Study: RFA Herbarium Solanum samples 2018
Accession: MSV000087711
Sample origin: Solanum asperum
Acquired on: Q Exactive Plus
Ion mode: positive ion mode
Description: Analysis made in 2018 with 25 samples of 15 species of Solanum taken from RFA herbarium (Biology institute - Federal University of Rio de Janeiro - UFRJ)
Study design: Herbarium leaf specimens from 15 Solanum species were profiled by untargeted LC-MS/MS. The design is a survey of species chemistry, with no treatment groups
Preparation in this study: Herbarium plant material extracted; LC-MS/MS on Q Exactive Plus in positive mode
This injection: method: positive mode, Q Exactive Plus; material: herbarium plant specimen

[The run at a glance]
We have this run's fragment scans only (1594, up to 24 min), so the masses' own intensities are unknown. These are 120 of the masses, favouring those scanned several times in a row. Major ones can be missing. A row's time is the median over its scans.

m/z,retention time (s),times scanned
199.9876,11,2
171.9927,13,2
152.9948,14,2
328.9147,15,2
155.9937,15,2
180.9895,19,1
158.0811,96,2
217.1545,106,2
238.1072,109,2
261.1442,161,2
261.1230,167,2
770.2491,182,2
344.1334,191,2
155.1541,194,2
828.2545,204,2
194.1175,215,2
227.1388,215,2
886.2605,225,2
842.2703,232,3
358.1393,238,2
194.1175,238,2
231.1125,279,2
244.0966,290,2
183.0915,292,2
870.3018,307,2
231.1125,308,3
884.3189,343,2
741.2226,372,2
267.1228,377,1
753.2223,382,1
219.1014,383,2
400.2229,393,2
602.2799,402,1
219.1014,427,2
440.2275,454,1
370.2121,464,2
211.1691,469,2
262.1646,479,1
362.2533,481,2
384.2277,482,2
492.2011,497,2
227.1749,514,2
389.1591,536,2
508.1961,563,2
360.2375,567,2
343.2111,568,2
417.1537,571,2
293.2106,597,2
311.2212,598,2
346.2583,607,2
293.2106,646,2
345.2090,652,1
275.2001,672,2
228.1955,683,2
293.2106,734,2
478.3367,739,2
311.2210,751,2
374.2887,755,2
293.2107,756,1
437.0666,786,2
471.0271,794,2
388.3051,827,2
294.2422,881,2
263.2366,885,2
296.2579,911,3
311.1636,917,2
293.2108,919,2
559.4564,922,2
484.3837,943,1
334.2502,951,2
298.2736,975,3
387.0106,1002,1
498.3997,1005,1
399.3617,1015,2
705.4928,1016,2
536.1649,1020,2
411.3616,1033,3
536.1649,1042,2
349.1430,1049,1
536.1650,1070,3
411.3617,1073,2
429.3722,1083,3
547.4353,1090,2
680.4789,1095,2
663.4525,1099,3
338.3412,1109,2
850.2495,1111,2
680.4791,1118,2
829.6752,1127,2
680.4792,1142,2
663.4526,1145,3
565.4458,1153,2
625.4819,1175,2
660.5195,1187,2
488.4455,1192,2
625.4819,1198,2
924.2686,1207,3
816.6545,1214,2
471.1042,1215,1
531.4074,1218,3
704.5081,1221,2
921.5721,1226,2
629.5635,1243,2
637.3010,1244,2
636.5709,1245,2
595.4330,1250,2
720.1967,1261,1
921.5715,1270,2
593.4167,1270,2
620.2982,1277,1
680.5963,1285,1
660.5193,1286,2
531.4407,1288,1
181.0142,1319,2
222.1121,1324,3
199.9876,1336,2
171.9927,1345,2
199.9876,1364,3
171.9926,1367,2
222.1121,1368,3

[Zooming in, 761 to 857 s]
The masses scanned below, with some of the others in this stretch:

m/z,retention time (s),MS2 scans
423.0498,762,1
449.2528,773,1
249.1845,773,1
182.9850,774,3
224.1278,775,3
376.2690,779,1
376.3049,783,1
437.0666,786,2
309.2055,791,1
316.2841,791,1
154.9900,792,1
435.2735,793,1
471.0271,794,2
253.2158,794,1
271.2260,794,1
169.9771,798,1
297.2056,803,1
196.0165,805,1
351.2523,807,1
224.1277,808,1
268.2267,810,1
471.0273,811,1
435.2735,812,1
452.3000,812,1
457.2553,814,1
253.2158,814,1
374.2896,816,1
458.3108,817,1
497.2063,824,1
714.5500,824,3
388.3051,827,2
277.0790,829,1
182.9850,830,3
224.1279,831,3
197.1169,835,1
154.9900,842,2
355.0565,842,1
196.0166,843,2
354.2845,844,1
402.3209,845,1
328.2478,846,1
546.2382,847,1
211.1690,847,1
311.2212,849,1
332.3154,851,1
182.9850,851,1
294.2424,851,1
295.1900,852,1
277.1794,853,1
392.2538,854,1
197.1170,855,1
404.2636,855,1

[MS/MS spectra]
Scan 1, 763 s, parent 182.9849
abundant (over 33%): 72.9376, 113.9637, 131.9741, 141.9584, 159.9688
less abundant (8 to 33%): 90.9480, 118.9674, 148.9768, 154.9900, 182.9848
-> Reads as inorganic or metal-containing ion. Estimated probability 0.80.

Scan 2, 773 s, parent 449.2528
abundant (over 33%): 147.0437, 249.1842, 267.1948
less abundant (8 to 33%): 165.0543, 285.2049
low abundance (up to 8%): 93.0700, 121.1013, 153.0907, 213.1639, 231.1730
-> Likely formula C25H36O7 ([M+H]+, ion C25H37O7+). Estimated probability 0.86.
Fragment ions: 121.1013 = C9H13+; 147.0437 = C9H7O2+; 165.0543 = C9H9O3+; 249.1842 = C16H25O2+; 267.1948 = C16H27O3+ (C9H10O4 lost); 285.2049 = C16H29O4+ (C9H8O3 lost)

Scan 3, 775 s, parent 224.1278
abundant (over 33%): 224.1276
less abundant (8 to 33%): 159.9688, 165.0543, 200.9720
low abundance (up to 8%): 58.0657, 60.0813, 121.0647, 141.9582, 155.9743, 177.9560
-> Ion formula probably C12H18NO3+.

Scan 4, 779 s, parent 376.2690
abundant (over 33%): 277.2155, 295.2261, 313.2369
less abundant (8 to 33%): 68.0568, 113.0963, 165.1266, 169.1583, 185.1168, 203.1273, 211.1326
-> Ion formula C19H38NO6+; adduct and structure open. Estimated probability 0.98. Class: Fatty Acyls.
Fragment ions: 113.0963 = C7H13O+; 165.1266 = C11H17O+; 169.1583 = C11H21O+; 185.1168 = C10H17O3+ (C9H21NO3 lost); 203.1273 = C10H19O4+ (C9H19NO2 lost); 277.2155 = C18H29O2+; 295.2261 = C18H31O3+; 313.2369 = C18H33O4+ (CH5NO2 lost)

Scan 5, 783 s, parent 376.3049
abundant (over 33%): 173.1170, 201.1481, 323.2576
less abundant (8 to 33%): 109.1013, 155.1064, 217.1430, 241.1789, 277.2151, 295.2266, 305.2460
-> Likely formula C20H38O5 ([M+NH4]+, ion C20H42NO5+). Estimated probability 0.94.
Fragment ions: 109.1013 = C8H13+; 155.1064 = C9H15O2+; 173.1170 = C9H17O3+; 201.1481 = C11H21O3+ (C9H21NO2 lost); 217.1430 = C11H21O4+ (C9H21NO lost); 277.2151 = C18H29O2+; 295.2266 = C18H31O3+; 323.2576 = C20H35O3+ (2 H2O + NH3 lost)

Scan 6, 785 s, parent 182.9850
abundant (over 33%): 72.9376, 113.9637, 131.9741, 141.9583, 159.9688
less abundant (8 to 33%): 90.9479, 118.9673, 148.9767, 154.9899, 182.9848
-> Reads as inorganic or metal-containing ion. Estimated probability 0.80.

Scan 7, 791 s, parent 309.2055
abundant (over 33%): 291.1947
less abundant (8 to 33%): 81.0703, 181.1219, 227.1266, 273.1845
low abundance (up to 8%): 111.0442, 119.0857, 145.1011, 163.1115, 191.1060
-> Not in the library, but it fragments like 9a-hydroxy-3,4a,5-trimethyl-5,6,7,8,8a,9-hexahydro-4H-benzo[f][1]benzofuran-2-one (CC1=C2CC3(C)C(C)CCCC3CC2(O)OC1=O) offset by +58.0419 = +C3H6O. (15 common, 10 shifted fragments) That gives C18H28O4 ([M+H]+). The formula is firmer than the structure.
Fragment ions: 81.0703 = C6H9+; 119.0857 = C9H11+ (C9H18O4 lost); 145.1011 = C11H13+ (C7H16O4 lost); 163.1115 = C11H15O+ (C7H14O3 lost); 181.1219 = C11H17O2+ (C7H12O2 lost); 191.1060 = C12H15O2+ (C6H14O2 lost); 273.1845 = C18H25O2+ (2 H2O lost); 291.1947 = C18H27O3+ (H2O lost)

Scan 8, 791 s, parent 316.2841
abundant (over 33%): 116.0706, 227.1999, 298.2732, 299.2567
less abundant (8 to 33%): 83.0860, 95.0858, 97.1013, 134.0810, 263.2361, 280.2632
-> Ion formula C18H38NO3+; adduct and structure open. Estimated probability 1.00.
Fragment ions: 83.0860 = C6H11+; 95.0858 = C7H11+; 97.1013 = C7H13+; 227.1999 = C14H27O2+ (C4H11NO lost); 263.2361 = C18H31O+ (2 H2O + NH3 lost); 280.2632 = C18H34NO+ (2 H2O lost); 298.2732 = C18H36NO2+ (H2O lost)

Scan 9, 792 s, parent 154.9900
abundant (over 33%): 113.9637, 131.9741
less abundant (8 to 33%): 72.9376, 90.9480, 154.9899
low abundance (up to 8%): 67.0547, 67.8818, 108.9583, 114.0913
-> Reads as inorganic or metal-containing ion. Estimated probability 0.80.

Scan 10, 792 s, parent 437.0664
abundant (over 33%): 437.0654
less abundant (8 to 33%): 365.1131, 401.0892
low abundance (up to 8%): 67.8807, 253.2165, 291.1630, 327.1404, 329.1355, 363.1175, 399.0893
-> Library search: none. No confident formula. Neutral losses: HCl to 401.0892.

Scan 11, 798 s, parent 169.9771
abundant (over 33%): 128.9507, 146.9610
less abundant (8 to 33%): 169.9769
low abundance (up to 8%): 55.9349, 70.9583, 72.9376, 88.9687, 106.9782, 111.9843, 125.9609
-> Reads as inorganic or metal-containing ion. Estimated probability 0.80.

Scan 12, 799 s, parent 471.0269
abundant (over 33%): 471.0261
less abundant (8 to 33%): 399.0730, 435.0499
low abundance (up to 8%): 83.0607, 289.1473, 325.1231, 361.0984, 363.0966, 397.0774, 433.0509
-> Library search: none. No confident formula. Neutral losses: HCl to 435.0499. Small ions: 83.0607 C4H7N2+.

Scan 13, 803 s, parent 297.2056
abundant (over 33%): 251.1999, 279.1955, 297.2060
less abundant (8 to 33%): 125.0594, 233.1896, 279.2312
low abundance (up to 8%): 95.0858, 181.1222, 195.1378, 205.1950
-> Ion formula C17H29O4+; adduct and structure open. Estimated probability 0.99.
Fragment ions: 95.0858 = C7H11+; 125.0594 = C7H9O2+ (C10H20O2 lost); 181.1222 = C11H17O2+ (C6H12O2 lost); 195.1378 = C12H19O2+ (C5H10O2 lost); 205.1950 = C15H25+ (C2H4O4 lost); 233.1896 = C16H25O+ (CH2O2 + H2O lost); 251.1999 = C16H27O2+ (CH2O2 lost); 279.1955 = C17H27O3+ (H2O lost); 297.2060 = C17H29O4+ precursor

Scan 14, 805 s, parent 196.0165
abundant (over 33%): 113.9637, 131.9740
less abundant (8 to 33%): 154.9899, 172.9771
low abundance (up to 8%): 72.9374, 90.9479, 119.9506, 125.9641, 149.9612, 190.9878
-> Reads as inorganic or metal-containing ion. Estimated probability 0.80.

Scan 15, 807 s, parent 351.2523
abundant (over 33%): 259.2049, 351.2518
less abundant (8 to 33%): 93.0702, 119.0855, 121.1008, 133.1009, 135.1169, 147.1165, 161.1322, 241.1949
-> Likely formula C21H34O4 ([M+H]+, ion C21H35O4+). Estimated probability 0.92.
Fragment ions: 93.0702 = C7H9+; 119.0855 = C9H11+; 121.1008 = C9H13+; 133.1009 = C10H13+; 135.1169 = C10H15+; 147.1165 = C11H15+; 161.1322 = C12H17+ (C9H18O4 lost); 241.1949 = C18H25+; 259.2049 = C18H27O+ (C3H8O3 lost); 351.2518 = C21H35O4+ precursor

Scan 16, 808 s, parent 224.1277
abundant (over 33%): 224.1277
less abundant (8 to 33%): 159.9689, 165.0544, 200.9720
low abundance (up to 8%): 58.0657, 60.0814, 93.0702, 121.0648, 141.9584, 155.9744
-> Ion formula probably C12H18NO3+.

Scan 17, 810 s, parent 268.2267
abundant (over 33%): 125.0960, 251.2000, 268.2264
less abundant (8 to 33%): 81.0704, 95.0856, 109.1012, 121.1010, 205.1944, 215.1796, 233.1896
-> Ion formula C16H30NO2+; adduct and structure open. Estimated probability 0.99.
Fragment ions: 81.0704 = C6H9+ (C10H21NO2 lost); 95.0856 = C7H11+ (C9H19NO2 lost); 109.1012 = C8H13+ (C8H17NO2 lost); 121.1010 = C9H13+ (C7H17NO2 lost); 125.0960 = C8H13O+ (C8H17NO lost); 205.1944 = C15H25+ (CH5NO2 lost); 215.1796 = C16H23+ (2 H2O + NH3 lost); 233.1896 = C16H25O+ (H2O + NH3 lost); 251.2000 = C16H27O2+ (NH3 lost); 268.2264 = C16H30NO2+ precursor

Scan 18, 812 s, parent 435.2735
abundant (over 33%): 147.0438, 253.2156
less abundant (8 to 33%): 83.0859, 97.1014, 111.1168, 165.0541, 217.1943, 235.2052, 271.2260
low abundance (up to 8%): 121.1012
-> Ion formula C25H39O6+; adduct and structure open. Estimated probability 0.98.
Fragment ions: 83.0859 = C6H11+; 97.1014 = C7H13+; 111.1168 = C8H15+; 121.1012 = C9H13+; 147.0438 = C9H7O2+; 165.0541 = C9H9O3+; 217.1943 = C16H25+; 235.2052 = C16H27O+; 253.2156 = C16H29O2+ (C9H10O4 lost); 271.2260 = C16H31O3+ (C9H8O3 lost)

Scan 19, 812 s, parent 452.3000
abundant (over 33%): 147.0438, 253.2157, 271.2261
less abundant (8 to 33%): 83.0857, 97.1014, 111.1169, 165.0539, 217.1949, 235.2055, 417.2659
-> Likely formula C25H38O6 ([M+NH4]+, ion C25H42NO6+). Estimated probability 0.99.
Fragment ions: 83.0857 = C6H11+; 97.1014 = C7H13+; 111.1169 = C8H15+; 147.0438 = C9H7O2+; 165.0539 = C9H9O3+; 217.1949 = C16H25+; 235.2055 = C16H27O+; 253.2157 = C16H29O2+ (C9H13NO4 lost); 271.2261 = C16H31O3+ (C9H11NO3 lost)

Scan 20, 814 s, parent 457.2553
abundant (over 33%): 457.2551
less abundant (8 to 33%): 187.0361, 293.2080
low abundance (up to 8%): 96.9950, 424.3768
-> Elutes with scan 19, and the two masses fit one molecule, C25H38O6, as [M+NH4]+ there and [M+Na]+ here. The ion is then C25H38NaO6+.
Fragment ions: 187.0361 = C9H8NaO3+; 293.2080 = C16H30NaO3+ (C9H8O3 lost); 457.2551 = C25H38NaO6+ precursor

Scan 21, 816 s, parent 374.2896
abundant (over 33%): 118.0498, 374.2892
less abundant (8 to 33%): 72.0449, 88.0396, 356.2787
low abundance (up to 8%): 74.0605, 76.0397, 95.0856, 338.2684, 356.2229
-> Likely formula C20H39NO5 ([M+H]+, ion C20H40NO5+). Estimated probability 0.88.
Fragment ions: 72.0449 = C3H6NO+; 74.0605 = C3H8NO+; 76.0397 = C2H6NO2+; 88.0396 = C3H6NO2+; 95.0856 = C7H11+; 118.0498 = C4H8NO3+; 338.2684 = C20H36NO3+ (2 H2O lost); 356.2787 = C20H38NO4+ (H2O lost); 374.2892 = C20H40NO5+ precursor

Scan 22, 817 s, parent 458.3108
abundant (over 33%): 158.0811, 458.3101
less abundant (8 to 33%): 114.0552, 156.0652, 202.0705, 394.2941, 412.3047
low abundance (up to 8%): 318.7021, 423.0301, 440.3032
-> Ion formula C24H44NO7+; adduct and structure open. Estimated probability 0.98.
Fragment ions: 114.0552 = C5H8NO2+; 156.0652 = C7H10NO3+; 158.0811 = C7H12NO3+; 202.0705 = C8H12NO5+; 394.2941 = C23H40NO4+ (CH2O2 + H2O lost); 412.3047 = C23H42NO5+ (CH2O2 lost); 458.3101 = C24H44NO7+ precursor

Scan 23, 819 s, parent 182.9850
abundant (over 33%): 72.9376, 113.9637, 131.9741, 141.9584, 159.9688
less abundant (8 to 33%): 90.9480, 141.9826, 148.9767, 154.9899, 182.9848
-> Reads as inorganic or metal-containing ion. Estimated probability 0.80.

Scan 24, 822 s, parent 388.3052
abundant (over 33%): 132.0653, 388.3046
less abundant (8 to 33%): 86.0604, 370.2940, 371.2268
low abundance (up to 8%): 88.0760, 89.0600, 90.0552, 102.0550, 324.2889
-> Ion formula C21H42NO5+; adduct and structure open. Estimated probability 0.96.
Fragment ions: 86.0604 = C4H8NO+; 88.0760 = C4H10NO+; 90.0552 = C3H8NO2+; 102.0550 = C4H8NO2+; 132.0653 = C5H10NO3+; 324.2889 = C20H38NO2+ (CH2O2 + H2O lost); 370.2940 = C21H40NO4+ (H2O lost); 388.3046 = C21H42NO5+ precursor

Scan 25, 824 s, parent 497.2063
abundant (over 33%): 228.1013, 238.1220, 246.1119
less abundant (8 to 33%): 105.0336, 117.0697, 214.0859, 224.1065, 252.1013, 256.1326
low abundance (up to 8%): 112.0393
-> [M+H]+ of C30H28N2O5; best candidate, uncertain: O=C(NC(COC(=O)C(Cc1ccccc1)NC(=O)c1ccco1)Cc1ccccc1)c1ccccc1. Estimated probability 0.66. Class: Carboxylic acids and derivatives.
Fragment ions: 105.0336 = C7H5O+; 112.0393 = C5H6NO2+; 117.0697 = C9H9+; 214.0859 = C13H12NO2+; 224.1065 = C15H14NO+; 228.1013 = C14H14NO2+; 238.1220 = C16H16NO+; 246.1119 = C14H16NO3+; 252.1013 = C16H14NO2+; 256.1326 = C16H18NO2+
Ranked candidates for C30H28N2O5 [M+H]+: 0.66 O=C(NC(COC(=O)C(Cc1ccccc1)NC(=O)c1ccco1)Cc1ccccc1)c1ccccc1; 0.34 not listed

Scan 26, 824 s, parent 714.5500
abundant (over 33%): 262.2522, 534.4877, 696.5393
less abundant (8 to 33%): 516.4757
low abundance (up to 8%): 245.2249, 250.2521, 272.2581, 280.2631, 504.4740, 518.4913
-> Likely formula C40H75NO9 ([M+H]+, ion C40H76NO9+). Estimated probability 0.96. Class: Sphingolipids.
Fragment ions: 250.2521 = C17H32N+; 262.2522 = C18H32N+; 272.2581 = C16H34NO2+; 280.2631 = C18H34NO+; 516.4757 = C34H62NO2+ (C6H14O7 lost); 518.4913 = C34H64NO2+ (C6H12O7 lost); 534.4877 = C34H64NO3+ (C6H12O6 lost); 696.5393 = C40H74NO8+ (H2O lost)

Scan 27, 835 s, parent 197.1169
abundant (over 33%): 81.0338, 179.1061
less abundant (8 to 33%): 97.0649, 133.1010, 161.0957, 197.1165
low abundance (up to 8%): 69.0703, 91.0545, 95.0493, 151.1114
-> Likely formula C11H16O3 ([M+H]+, ion C11H17O3+). Estimated probability 0.96.
Fragment ions: 69.0703 = C5H9+ (C6H8O3 lost); 81.0338 = C5H5O+ (C6H12O2 lost); 91.0545 = C7H7+ (C4H10O3 lost); 95.0493 = C6H7O+ (C5H10O2 lost); 97.0649 = C6H9O+ (C5H8O2 lost); 133.1010 = C10H13+ (CH2O2 + H2O lost); 151.1114 = C10H15O+ (CH2O2 lost); 161.0957 = C11H13O+ (2 H2O lost); 179.1061 = C11H15O2+ (H2O lost); 197.1165 = C11H17O3+ precursor
Ranked candidates for C11H16O3 [M+H]+: 0.15 7-(furan-2-yl)heptanoic acid, O=C(O)CCCCCCc1ccco1 (in silico); 0.85 not listed

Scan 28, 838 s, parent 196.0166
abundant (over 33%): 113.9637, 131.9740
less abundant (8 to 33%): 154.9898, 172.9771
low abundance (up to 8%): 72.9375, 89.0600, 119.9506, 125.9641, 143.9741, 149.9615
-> Reads as inorganic or metal-containing ion. Estimated probability 0.80.

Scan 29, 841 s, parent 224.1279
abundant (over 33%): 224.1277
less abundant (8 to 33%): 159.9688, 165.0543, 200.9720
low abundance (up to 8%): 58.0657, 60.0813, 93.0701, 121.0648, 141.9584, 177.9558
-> Ion formula probably C12H18NO3+.

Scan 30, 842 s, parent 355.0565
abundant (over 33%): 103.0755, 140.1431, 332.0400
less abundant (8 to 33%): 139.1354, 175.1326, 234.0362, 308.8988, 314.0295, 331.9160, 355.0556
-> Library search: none. No confident formula. Small ions: 140.1431 C9H18N+, 103.0755 C5H11O2+.

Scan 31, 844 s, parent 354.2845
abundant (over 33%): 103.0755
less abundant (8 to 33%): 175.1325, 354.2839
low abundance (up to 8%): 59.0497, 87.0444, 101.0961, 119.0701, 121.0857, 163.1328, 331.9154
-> Likely formula C17H36O6 ([M+NH4]+, ion C17H40NO6+). Estimated probability 0.94. Class: Organooxygen compounds.
Fragment ions: 59.0497 = C3H7O+; 87.0444 = C4H7O2+; 103.0755 = C5H11O2+; 163.1328 = C8H19O3+ (C9H21NO3 lost); 175.1325 = C9H19O3+; 354.2839 = C17H40NO6+ precursor
Ranked candidates for C17H36O6 [M+NH4]+: 0.42 CCCCOCCOCCOCOCCOCCOCCCC; 0.58 not listed

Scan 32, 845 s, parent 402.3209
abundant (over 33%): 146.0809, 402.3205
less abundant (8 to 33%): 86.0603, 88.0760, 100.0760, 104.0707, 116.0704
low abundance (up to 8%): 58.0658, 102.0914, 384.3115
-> Ion formula C22H44NO5+; adduct and structure open. Estimated probability 0.98.
Fragment ions: 58.0658 = C3H8N+; 86.0603 = C4H8NO+; 88.0760 = C4H10NO+; 100.0760 = C5H10NO+; 102.0914 = C5H12NO+; 104.0707 = C4H10NO2+; 116.0704 = C5H10NO2+; 146.0809 = C6H12NO3+; 384.3115 = C22H42NO4+ (H2O lost); 402.3205 = C22H44NO5+ precursor

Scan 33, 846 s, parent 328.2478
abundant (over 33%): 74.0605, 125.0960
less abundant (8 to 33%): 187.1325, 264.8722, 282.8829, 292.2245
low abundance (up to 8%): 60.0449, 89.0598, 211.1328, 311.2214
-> Ion formula C18H34NO4+; adduct and structure open. Estimated probability 0.96.
Fragment ions: 125.0960 = C8H13O+; 187.1325 = C10H19O3+ (C8H15NO lost); 211.1328 = C12H19O3+ (C6H15NO lost); 311.2214 = C18H31O4+ (NH3 lost)

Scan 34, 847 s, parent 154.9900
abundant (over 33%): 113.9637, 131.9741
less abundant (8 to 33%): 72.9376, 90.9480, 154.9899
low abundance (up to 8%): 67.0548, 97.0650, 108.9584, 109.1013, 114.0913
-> Reads as inorganic or metal-containing ion. Estimated probability 0.80.

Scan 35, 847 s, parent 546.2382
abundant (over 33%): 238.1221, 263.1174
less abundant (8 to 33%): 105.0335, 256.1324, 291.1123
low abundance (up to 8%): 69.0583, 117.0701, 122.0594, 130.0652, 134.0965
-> Ion formula C34H32N3O4+; adduct and structure open. Estimated probability 0.98.
Fragment ions: 105.0335 = C7H5O+; 117.0701 = C9H9+; 238.1221 = C16H16NO+; 256.1324 = C16H18NO2+; 263.1174 = C17H15N2O+; 291.1123 = C18H15N2O2+

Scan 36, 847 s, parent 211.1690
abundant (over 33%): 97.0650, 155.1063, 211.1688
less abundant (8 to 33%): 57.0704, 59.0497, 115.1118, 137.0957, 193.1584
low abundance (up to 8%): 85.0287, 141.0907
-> Likely formula C13H22O2 ([M+H]+, ion C13H23O2+). Estimated probability 0.88. Class: Organooxygen compounds.
Fragment ions: 57.0704 = C4H9+ (C9H14O2 lost); 59.0497 = C3H7O+ (C10H16O lost); 85.0287 = C4H5O2+ (C9H18 lost); 97.0650 = C6H9O+ (C7H14O lost); 115.1118 = C7H15O+ (C6H8O lost); 137.0957 = C9H13O+ (C4H10O lost); 141.0907 = C8H13O2+ (C5H10 lost); 155.1063 = C9H15O2+ (C4H8 lost); 193.1584 = C13H21O+ (H2O lost); 211.1688 = C13H23O2+ precursor

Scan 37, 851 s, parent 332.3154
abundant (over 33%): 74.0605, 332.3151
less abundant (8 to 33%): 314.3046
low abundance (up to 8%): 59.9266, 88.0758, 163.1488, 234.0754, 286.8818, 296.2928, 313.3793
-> Likely formula C19H41NO3 ([M+H]+, ion C19H42NO3+). Estimated probability 0.99.
Fragment ions: 74.0605 = C3H8NO+; 88.0758 = C4H10NO+; 314.3046 = C19H40NO2+ (H2O lost); 332.3151 = C19H42NO3+ precursor
Ranked candidates for C19H41NO3 [M+H]+: 0.16 2-(methylamino)octadecane-1,3,4-triol, CCCCCCCCCCCCCCC(O)C(O)C(CO)NC; 0.84 not listed

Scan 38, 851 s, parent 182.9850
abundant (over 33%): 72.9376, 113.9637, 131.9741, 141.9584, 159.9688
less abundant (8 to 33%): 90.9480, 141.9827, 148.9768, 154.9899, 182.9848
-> Reads as inorganic or metal-containing ion. Estimated probability 0.80.

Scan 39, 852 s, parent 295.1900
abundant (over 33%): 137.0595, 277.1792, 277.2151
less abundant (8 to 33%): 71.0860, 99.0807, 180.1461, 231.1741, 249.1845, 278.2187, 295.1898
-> Likely formula C17H26O4 ([M+H]+, ion C17H27O4+). Estimated probability 0.87.
Fragment ions: 71.0860 = C5H11+; 99.0807 = C6H11O+ (C11H16O3 lost); 137.0595 = C8H9O2+ (C9H18O2 lost); 231.1741 = C16H23O+ (CH2O2 + H2O lost); 249.1845 = C16H25O2+ (CH2O2 lost); 277.1792 = C17H25O3+ (H2O lost); 295.1898 = C17H27O4+ precursor
Ranked candidates for C17H26O4 [M+H]+: 0.08 6-Gingerol, CCCCCC(O)CC(=O)CCc1ccc(O)c(OC)c1; 0.03 Nordihydrocapsiate, COc1cc(COC(=O)CCCCCC(C)C)ccc1O; 0.89 not listed

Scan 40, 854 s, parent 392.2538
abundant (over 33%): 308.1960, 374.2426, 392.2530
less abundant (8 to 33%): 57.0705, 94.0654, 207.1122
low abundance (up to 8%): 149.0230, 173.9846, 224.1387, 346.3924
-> Likely formula C21H33N3O4 ([M+H]+, ion C21H34N3O4+). Estimated probability 0.74.
Fragment ions: 57.0705 = C4H9+; 94.0654 = C6H8N+; 149.0230 = C8H5O3+; 207.1122 = C11H15N2O2+ (C10H19NO2 lost); 224.1387 = C11H18N3O2+ (C10H16O2 lost); 308.1960 = C16H26N3O3+ (C5H8O lost); 374.2426 = C21H32N3O3+ (H2O lost); 392.2530 = C21H34N3O4+ precursor
Ranked candidates for C21H33N3O4 [M+H]+: 0.19 CC(C)(C)C(=O)Nc1cc(NC(=O)C(C)(C)C)c(O)c(NC(=O)C(C)(C)C)c1 (in silico); 0.81 not listed

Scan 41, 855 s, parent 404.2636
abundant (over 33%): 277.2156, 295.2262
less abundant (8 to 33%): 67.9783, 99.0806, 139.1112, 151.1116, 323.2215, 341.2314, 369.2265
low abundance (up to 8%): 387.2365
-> Likely formula C20H34O7 ([M+NH4]+, ion C20H38NO7+). Estimated probability 0.90.
Fragment ions: 99.0806 = C6H11O+; 139.1112 = C9H15O+; 151.1116 = C10H15O+; 277.2156 = C18H29O2+; 295.2262 = C18H31O3+ (C2H7NO4 lost); 323.2215 = C19H31O4+; 341.2314 = C19H33O5+ (CH5NO2 lost); 369.2265 = C20H33O6+ (H2O + NH3 lost); 387.2365 = C20H35O7+ (NH3 lost)

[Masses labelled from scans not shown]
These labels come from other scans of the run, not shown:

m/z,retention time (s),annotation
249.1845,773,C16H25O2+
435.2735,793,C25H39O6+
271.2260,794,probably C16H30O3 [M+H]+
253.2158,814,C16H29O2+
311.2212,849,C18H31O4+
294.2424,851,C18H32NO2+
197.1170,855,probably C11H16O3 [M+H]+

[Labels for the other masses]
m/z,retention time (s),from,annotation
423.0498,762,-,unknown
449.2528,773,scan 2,probably C25H36O7 [M+H]+
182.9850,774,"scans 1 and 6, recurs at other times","probably an inorganic or metal-containing ion (perhaps background, or a peak's tail)"
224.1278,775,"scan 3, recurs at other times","tentatively C12H18NO3+ (perhaps background, or a peak's tail)"
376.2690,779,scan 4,C19H38NO6+
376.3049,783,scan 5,probably C20H38O5 [M+NH4]+
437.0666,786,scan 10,unknown
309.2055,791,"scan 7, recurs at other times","probably C18H28O4 [M+H]+ (perhaps background, or a peak's tail)"
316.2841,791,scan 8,C18H38NO3+
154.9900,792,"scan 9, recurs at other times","probably an inorganic or metal-containing ion (perhaps background, or a peak's tail)"
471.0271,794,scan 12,unknown
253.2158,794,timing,probably [M+H-H2O]+ of the molecule that gives 271.2260 (C16H30O3)
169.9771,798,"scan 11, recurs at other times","probably an inorganic or metal-containing ion (perhaps background, or a peak's tail)"
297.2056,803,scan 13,C17H29O4+
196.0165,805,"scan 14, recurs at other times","probably an inorganic or metal-containing ion (perhaps background, or a peak's tail)"
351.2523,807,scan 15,probably C21H34O4 [M+H]+
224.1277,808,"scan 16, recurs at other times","tentatively C12H18NO3+ (perhaps background, or a peak's tail)"
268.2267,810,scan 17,C16H30NO2+
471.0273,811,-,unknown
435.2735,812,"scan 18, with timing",probably [M+H]+ of the molecule that gives 452.3000 (C25H38O6)
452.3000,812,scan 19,probably C25H38O6 [M+NH4]+
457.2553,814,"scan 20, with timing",probably [M+Na]+ of the molecule that gives 452.3000 (C25H38O6)
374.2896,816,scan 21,probably C20H39NO5 [M+H]+
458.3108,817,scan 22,C24H44NO7+
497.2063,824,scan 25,"tentatively O=C(NC(COC(=O)C(Cc1ccccc1)NC(=O)c1ccco1)Cc1ccccc1)c1ccccc1, C30H28N2O5 [M+H]+"
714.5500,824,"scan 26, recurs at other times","probably C40H75NO9 [M+H]+ (perhaps background, or a peak's tail)"
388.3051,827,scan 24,C21H42NO5+
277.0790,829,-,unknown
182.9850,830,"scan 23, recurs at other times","probably an inorganic or metal-containing ion (perhaps background, or a peak's tail)"
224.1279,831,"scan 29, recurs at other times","tentatively C12H18NO3+ (perhaps background, or a peak's tail)"
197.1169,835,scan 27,probably C11H16O3 [M+H]+
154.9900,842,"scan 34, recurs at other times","probably an inorganic or metal-containing ion (perhaps background, or a peak's tail)"
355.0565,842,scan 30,unknown
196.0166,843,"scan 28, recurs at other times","probably an inorganic or metal-containing ion (perhaps background, or a peak's tail)"
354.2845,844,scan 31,probably C17H36O6 [M+NH4]+
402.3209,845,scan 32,C22H44NO5+
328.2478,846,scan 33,C18H34NO4+
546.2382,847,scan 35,C34H32N3O4+
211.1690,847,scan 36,probably C13H22O2 [M+H]+
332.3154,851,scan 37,probably C19H41NO3 [M+H]+
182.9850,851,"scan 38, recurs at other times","probably an inorganic or metal-containing ion (perhaps background, or a peak's tail)"
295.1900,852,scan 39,probably C17H26O4 [M+H]+
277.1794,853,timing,probably [M+H-H2O]+ of the molecule that gives 295.1900 (C17H26O4)
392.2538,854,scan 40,probably C21H33N3O4 [M+H]+
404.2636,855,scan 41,probably C20H34O7 [M+NH4]+

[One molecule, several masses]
- At 794 s, 2 masses probably come from one molecule, C16H30O3: 271.2260 [M+H]+ and 253.2158 [M+H-H2O]+.
- At 812 s, 3 masses probably come from one molecule, C25H38O6: 452.3000 [M+NH4]+, 435.2735 [M+H]+ and 457.2553 [M+Na]+.
- At 852 s, 2 masses probably come from one molecule, C17H26O4: 295.1900 [M+H]+ and 277.1794 [M+H-H2O]+.